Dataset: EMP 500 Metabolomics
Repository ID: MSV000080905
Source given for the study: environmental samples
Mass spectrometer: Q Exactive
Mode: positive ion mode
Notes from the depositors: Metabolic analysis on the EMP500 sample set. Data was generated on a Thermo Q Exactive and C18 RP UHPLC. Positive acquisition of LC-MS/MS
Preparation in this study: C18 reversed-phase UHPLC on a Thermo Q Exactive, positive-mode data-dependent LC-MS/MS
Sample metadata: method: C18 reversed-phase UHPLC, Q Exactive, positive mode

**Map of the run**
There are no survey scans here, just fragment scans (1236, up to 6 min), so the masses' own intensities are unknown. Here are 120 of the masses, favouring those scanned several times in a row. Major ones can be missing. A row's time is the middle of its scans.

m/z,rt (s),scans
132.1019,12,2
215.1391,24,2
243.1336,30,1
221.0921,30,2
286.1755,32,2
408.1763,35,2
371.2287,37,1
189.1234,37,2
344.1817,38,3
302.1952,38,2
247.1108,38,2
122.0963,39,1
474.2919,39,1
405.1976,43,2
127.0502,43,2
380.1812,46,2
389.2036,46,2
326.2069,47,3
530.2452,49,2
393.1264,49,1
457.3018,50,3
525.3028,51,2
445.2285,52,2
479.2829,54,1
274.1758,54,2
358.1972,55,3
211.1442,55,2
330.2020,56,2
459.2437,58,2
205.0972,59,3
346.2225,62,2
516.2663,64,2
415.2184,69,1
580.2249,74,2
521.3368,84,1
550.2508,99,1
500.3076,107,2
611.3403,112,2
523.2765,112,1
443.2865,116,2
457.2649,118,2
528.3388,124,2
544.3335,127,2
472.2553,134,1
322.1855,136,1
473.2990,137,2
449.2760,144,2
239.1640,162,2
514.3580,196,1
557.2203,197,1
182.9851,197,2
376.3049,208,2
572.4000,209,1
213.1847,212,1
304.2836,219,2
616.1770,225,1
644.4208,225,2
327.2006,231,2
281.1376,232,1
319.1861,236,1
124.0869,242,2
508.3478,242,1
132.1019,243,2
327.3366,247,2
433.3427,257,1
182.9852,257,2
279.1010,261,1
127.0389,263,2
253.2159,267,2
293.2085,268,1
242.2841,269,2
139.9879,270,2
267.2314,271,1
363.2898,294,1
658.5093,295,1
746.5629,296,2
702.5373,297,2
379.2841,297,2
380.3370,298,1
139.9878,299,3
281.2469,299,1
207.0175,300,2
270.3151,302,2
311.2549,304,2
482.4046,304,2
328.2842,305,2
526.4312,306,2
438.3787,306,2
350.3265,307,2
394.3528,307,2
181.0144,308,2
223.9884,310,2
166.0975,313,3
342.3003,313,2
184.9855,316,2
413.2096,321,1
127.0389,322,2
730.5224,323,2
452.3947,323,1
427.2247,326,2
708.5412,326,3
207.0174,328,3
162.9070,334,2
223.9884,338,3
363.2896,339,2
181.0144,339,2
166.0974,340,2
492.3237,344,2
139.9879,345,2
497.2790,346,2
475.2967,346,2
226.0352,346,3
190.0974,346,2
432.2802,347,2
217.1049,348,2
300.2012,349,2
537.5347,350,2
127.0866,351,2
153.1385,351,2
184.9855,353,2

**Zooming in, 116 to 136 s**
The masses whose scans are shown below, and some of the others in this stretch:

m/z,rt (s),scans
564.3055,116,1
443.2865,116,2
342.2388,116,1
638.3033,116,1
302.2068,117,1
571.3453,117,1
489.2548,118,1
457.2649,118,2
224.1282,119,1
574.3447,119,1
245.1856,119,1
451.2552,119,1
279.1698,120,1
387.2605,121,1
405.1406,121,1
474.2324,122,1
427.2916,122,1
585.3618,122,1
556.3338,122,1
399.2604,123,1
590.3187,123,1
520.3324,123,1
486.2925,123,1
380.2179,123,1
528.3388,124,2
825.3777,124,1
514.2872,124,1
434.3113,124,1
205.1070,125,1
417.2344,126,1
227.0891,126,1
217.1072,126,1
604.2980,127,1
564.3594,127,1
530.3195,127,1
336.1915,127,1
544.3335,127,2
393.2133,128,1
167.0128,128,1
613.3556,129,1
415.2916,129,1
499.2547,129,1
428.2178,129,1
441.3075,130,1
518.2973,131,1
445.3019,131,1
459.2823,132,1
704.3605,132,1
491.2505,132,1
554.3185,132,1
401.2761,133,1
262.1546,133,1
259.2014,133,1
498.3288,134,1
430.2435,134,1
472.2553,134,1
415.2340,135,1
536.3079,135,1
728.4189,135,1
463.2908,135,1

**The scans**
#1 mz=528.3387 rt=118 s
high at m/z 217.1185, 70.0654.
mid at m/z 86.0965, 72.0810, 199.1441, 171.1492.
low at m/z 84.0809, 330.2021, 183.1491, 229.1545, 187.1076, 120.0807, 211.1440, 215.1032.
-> Ion C25H46N5O7+, likely [M+H]+ of C25H45N5O7; structure open.

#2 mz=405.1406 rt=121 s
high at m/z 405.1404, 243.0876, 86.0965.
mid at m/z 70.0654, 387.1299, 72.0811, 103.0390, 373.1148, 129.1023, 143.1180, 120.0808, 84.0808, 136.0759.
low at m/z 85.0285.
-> Ion C18H21N4O7+, likely [M+H]+ of C18H20N4O7; structure open.
Ranked candidates for C18H20N4O7 [M+H]+:
Cc1cc2nc3c(=O)[nH]c(=O)nc-3n(CC(O)C(O)C(O)C(O)C=O)c2cc1C: 0.26
COC(=O)C(O)C(O)C(O)Cn1c2nc(=O)[nH]c(=O)c-2nc2cc(C)c(C)cc21 (in silico): 0.03
other: 0.71

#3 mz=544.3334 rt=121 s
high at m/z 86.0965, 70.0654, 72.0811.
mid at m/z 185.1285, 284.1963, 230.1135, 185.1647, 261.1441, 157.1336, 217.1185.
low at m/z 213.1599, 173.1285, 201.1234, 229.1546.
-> Tentative composition C25H46N5O8+.

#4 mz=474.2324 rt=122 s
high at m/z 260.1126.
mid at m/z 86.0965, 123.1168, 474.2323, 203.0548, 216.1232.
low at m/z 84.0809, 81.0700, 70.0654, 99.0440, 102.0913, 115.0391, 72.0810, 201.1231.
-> By mass alone: 123.1168 C9H15+, 86.0965 C5H12N+, 84.0809 C5H10N+, 81.0700 C6H9+, 70.0654 C4H8N+. Commonly read as 86.0965 (leucine or isoleucine immonium), though other structures fit.

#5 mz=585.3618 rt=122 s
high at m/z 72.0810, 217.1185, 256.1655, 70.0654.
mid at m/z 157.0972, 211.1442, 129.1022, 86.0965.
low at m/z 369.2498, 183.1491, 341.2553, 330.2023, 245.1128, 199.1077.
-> Tentative composition C27H49N6O8+.

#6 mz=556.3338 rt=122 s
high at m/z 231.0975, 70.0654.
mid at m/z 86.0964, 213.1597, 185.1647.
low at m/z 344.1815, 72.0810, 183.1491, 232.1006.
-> Ion C26H46N5O8+, likely [M+H]+ of C26H45N5O8; structure open.

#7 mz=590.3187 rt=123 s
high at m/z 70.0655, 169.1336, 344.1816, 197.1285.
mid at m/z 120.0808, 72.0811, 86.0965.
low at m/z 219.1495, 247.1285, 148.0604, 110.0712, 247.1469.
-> Ion C29H44N5O8+, likely [M+H]+ of C29H43N5O8; structure open.
Ranked candidates for C29H43N5O8 [M+H]+:
CC(C)C(N)C(=O)NC(Cc1ccccc1)C(=O)N1CCCC1C(=O)NC(C(=O)NC(CCC(=O)O)C(=O)O)C(C)C (in silico): 0.22
other: 0.78

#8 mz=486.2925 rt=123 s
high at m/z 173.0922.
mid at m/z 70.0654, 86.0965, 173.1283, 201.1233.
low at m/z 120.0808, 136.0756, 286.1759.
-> Ion C22H40N5O7+, likely [M+H]+ of C22H39N5O7; structure open.
Ranked candidates for C22H39N5O7 [M+H]+:
CC(C)CC(N)C(=O)NC(CC(C)C)C(=O)NC(CO)C(=O)N1CCCC1C(=O)NCC(=O)O (in silico): 0.07
CCC(C)C(NC(=O)C(N)CC(C)C)C(=O)NC(CO)C(=O)N1CCCC1C(=O)NCC(=O)O (in silico): 0.03
other: 0.90

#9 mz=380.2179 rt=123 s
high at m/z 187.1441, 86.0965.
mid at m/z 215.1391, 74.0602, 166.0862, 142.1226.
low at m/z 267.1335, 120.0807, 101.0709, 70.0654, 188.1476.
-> Ion C19H30N3O5+, likely [M+H]+ of C19H29N3O5; structure open. Class: Polypeptides.
Ranked candidates for C19H29N3O5 [M+H]+:
Thr-Ile-Phe, CCC(C)C(NC(=O)C(N)C(C)O)C(=O)NC(Cc1ccccc1)C(=O)O: 0.44
Thr-Leu-Phe, CC(C)CC(NC(=O)C(N)C(C)O)C(=O)NC(Cc1ccccc1)C(=O)O: 0.07
other: 0.49

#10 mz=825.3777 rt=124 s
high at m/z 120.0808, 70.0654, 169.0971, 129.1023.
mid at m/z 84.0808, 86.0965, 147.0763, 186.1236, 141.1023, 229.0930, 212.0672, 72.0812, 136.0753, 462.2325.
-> By mass alone: 129.1023 C6H13N2O+, 120.0808 C8H10N+, 86.0965 C5H12N+, 84.0808 C5H10N+, 70.0654 C4H8N+. Commonly read as 120.0808 (phenylalanine immonium), 84.0808 (lysine or pipecolate immonium), 70.0654 (proline immonium), though other structures fit.

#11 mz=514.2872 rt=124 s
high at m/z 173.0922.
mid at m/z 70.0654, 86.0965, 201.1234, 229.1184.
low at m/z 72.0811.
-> By mass alone: 173.0922 C7H13N2O3+, 86.0965 C5H12N+, 72.0811 C4H10N+, 70.0654 C4H8N+. Commonly read as 86.0965 (leucine or isoleucine immonium), 70.0654 (proline immonium), though other structures fit. Formula candidates: C23H40N5O8+ 0.12.

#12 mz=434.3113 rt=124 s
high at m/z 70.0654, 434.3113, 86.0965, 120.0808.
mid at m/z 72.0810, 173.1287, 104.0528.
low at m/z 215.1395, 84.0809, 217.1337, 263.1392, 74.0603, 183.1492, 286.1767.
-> By mass alone: 173.1287 C8H17N2O2+, 120.0808 C8H10N+, 86.0965 C5H12N+, 72.0810 C4H10N+, 70.0654 C4H8N+. Commonly read as 120.0808 (phenylalanine immonium), 86.0965 (leucine or isoleucine immonium), 70.0654 (proline immonium), though other structures fit. Formula candidates: C23H40N5O3+ 0.53. The first would be C23H39N5O3 as [M+H]+.

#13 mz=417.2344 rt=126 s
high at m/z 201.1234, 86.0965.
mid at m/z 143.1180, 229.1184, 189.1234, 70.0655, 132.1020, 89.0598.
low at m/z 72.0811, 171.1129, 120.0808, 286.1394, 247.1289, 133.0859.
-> Ion C18H33N4O7+, likely [M+H]+ of C18H32N4O7; structure open.

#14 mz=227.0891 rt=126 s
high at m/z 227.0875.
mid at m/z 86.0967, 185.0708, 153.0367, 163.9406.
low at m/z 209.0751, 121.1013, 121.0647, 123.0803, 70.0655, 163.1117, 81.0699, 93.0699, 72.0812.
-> By mass alone: 81.0699 C6H9+, 72.0812 C4H10N+, 70.0655 C4H8N+. Commonly read as 70.0655 (proline immonium), though other structures fit.

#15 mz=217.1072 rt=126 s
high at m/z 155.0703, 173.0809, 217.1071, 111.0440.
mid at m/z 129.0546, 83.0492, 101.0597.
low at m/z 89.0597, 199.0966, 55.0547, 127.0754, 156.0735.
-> [M+H]+ of C10H16O5; best candidate, uncertain: Lactone G (AA-DEG), O=C1CCCCC(=O)OCCOCCO1.
Ranked candidates for C10H16O5 [M+H]+:
Lactone G (AA-DEG), O=C1CCCCC(=O)OCCOCCO1: 0.63
other: 0.37

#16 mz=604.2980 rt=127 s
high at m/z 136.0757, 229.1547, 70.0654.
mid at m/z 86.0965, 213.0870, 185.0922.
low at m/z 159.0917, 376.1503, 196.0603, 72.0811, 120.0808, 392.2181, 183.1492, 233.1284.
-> Ion C29H42N5O9+, likely [M+H]+ of C29H41N5O9; structure open.

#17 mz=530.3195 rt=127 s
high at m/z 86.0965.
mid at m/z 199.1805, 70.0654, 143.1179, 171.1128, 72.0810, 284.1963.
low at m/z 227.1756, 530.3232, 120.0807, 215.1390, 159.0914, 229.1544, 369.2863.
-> By mass alone: 143.1179 C7H15N2O+, 120.0807 C8H10N+, 86.0965 C5H12N+, 72.0810 C4H10N+, 70.0654 C4H8N+. Commonly read as 86.0965 (leucine or isoleucine immonium), 70.0654 (proline immonium), though other structures fit.

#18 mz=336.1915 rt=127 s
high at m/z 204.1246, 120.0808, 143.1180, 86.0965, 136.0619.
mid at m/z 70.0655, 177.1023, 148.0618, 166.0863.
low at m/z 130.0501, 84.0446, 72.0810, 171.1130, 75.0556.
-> Ion C17H26N3O4+, likely [M+H]+ of C17H25N3O4; structure open.
Ranked candidates for C17H25N3O4 [M+H]+:
Gly-Leu-Phe, CC(C)CC(NC(=O)CN)C(=O)NC(Cc1ccccc1)C(=O)O: 0.08
Gly-Phe-Leu, CC(C)CC(NC(=O)C(Cc1ccccc1)NC(=O)CN)C(=O)O: 0.04
other: 0.88

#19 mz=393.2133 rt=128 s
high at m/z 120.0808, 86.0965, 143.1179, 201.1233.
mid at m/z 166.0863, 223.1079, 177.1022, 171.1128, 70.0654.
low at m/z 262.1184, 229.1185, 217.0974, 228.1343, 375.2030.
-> Ion C19H29N4O5+, likely [M+H]+ of C19H28N4O5; structure open.

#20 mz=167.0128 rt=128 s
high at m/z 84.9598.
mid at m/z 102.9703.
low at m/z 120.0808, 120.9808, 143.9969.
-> Reads as calcium adduct ion (CaC5H7N2O2+).

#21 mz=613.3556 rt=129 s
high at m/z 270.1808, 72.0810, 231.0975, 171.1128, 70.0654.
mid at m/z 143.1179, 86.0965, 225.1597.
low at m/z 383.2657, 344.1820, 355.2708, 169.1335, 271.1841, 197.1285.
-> Ion C28H49N6O9+, likely [M+H]+ of C28H48N6O9; structure open.

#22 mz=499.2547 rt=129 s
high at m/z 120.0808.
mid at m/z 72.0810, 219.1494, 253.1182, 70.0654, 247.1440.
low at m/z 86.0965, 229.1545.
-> Tentative composition C26H35N4O6+.

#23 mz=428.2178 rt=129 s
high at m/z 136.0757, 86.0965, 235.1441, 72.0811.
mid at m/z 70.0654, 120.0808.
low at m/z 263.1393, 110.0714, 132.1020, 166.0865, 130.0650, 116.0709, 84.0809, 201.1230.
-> Tentatively Tyr-Val-Phe, CC(C)C(NC(=O)C(N)Cc1ccc(O)cc1)C(=O)NC(Cc1ccccc1)C(=O)O or a related isomer (C23H29N3O5, [M+H]+).

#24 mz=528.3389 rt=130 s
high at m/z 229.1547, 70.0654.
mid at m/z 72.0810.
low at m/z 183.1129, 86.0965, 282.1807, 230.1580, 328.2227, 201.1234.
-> Ion C25H46N5O7+, likely [M+H]+ of C25H45N5O7; structure open.

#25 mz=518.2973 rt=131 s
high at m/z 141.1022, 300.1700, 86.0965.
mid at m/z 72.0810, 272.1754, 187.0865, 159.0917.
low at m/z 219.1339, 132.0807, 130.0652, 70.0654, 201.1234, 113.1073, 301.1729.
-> Ion C26H40N5O6+, likely [M+H]+ of C26H39N5O6; structure open. Class: Polypeptides.

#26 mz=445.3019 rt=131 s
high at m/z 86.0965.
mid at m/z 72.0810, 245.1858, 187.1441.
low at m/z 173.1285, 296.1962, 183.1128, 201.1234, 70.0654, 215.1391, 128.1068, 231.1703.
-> Ion C21H41N4O6+, likely [M+H]+ of C21H40N4O6; structure open.

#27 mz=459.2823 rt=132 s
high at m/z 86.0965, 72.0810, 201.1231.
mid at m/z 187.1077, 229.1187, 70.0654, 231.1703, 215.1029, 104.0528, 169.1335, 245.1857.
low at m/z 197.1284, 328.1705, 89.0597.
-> Tentative composition C21H39N4O7+.

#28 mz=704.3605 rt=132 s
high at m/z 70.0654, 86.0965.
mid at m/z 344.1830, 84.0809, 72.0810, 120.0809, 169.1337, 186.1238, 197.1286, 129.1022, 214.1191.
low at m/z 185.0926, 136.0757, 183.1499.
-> Ion C33H50N7O10+, likely [M+H]+ of C33H49N7O10; structure open. Class: Carboxylic acids and derivatives.

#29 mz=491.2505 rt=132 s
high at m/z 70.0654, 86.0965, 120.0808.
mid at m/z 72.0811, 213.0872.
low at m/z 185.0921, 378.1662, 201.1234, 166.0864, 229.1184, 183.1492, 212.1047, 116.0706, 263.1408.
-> Ion C24H35N4O7+, likely [M+H]+ of C24H34N4O7; structure open.
Ranked candidates for C24H34N4O7 [M+H]+:
CCC(C)C(NC(=O)C(N)CC(=O)O)C(=O)N1CCCC1C(=O)NC(Cc1ccccc1)C(=O)O: 0.07
CC(C)CC(N)C(=O)NC(CC(=O)O)C(=O)N1CCCC1C(=O)NC(Cc1ccccc1)C(=O)O (in silico): 0.03
other: 0.90

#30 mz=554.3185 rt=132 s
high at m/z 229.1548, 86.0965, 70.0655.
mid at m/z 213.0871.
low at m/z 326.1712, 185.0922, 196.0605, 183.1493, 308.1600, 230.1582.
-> By mass alone: 86.0965 C5H12N+, 70.0655 C4H8N+. Commonly read as 86.0965 (leucine or isoleucine immonium), 70.0655 (proline immonium), though other structures fit.

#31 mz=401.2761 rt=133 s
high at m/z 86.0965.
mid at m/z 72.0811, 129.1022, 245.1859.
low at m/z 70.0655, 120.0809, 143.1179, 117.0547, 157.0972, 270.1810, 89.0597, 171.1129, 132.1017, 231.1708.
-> Ion C19H37N4O5+, likely [M+H]+ of C19H36N4O5; structure open.

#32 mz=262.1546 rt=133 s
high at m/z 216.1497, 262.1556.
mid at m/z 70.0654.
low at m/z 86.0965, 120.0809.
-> The ion is C14H20N3O2+.

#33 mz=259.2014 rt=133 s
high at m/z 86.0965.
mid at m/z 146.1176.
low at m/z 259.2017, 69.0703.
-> Tentatively Leu-leu-ome, COC(=O)C(CC(C)C)NC(=O)C(N)CC(C)C or a related isomer (C13H26N2O3, [M+H]+).

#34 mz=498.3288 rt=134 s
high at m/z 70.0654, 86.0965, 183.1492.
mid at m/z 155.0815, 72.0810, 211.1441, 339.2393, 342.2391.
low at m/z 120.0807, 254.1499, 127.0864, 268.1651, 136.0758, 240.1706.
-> Ion C24H44N5O6+, likely [M+H]+ of C24H43N5O6; structure open. Class: Polypeptides.

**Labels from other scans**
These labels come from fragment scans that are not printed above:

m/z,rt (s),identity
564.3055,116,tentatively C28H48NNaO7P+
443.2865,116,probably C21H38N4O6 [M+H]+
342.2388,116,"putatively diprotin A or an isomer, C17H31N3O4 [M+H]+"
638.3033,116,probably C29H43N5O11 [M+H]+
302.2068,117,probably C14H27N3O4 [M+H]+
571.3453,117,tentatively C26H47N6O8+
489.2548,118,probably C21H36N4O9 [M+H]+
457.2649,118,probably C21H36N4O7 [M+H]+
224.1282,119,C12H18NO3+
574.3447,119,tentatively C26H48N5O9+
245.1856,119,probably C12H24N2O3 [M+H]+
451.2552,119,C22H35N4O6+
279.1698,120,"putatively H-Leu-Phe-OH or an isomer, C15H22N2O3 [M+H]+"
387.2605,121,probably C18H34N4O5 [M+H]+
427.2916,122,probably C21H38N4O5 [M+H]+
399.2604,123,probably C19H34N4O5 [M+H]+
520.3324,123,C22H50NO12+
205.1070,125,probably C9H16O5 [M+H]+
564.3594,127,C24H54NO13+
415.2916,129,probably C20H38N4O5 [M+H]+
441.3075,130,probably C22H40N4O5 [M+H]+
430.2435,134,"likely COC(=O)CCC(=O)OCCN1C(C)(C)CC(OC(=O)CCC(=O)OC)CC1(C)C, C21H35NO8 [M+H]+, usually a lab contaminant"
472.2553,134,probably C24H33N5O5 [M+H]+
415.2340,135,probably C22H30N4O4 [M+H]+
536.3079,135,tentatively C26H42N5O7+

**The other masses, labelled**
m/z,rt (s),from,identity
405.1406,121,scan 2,probably C18H20N4O7 [M+H]+
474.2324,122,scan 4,not assigned
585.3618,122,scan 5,tentatively C27H49N6O8+
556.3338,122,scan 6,probably C26H45N5O8 [M+H]+
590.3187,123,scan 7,probably C29H43N5O8 [M+H]+
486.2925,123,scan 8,probably C22H39N5O7 [M+H]+
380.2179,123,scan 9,probably C19H29N3O5 [M+H]+
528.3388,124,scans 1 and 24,probably C25H45N5O7 [M+H]+
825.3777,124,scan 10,not assigned
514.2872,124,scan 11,not assigned
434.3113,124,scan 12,not assigned
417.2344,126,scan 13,probably C18H32N4O7 [M+H]+
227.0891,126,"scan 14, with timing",probably [M+Na]+ of the molecule that gives 205.1070 (C9H16O5)
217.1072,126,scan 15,"tentatively Lactone G (AA-DEG), C10H16O5 [M+H]+, usually a lab contaminant"
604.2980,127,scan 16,probably C29H41N5O9 [M+H]+
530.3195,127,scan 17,not assigned
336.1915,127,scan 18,probably C17H25N3O4 [M+H]+
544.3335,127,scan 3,tentatively C25H46N5O8+
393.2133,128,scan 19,probably C19H28N4O5 [M+H]+
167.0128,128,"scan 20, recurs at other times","probably a calcium adduct ion (perhaps background, or a peak's tail)"
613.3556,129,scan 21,probably C28H48N6O9 [M+H]+
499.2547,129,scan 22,tentatively C26H35N4O6+
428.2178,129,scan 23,"tentatively Tyr-Val-Phe or an isomer, C23H29N3O5 [M+H]+"
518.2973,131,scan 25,probably C26H39N5O6 [M+H]+
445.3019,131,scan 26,probably C21H40N4O6 [M+H]+
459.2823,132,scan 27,tentatively C21H39N4O7+
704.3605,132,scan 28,probably C33H49N7O10 [M+H]+
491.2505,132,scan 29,probably C24H34N4O7 [M+H]+
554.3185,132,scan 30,not assigned
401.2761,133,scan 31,probably C19H36N4O5 [M+H]+
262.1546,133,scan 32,C14H20N3O2+
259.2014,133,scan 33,"tentatively Leu-leu-ome or an isomer, C13H26N2O3 [M+H]+"
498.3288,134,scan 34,probably C24H43N5O6 [M+H]+
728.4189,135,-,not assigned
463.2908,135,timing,probably [M+Na]+ of the molecule that gives 441.3075 (C22H40N4O5)

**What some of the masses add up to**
- At 125 s, 2 masses probably come from one molecule, C9H16O5: 205.1070 [M+H]+ and 227.0891 [M+Na]+.
- At 130 s, 2 masses probably come from one molecule, C22H40N4O5: 441.3075 [M+H]+ and 463.2908 [M+Na]+.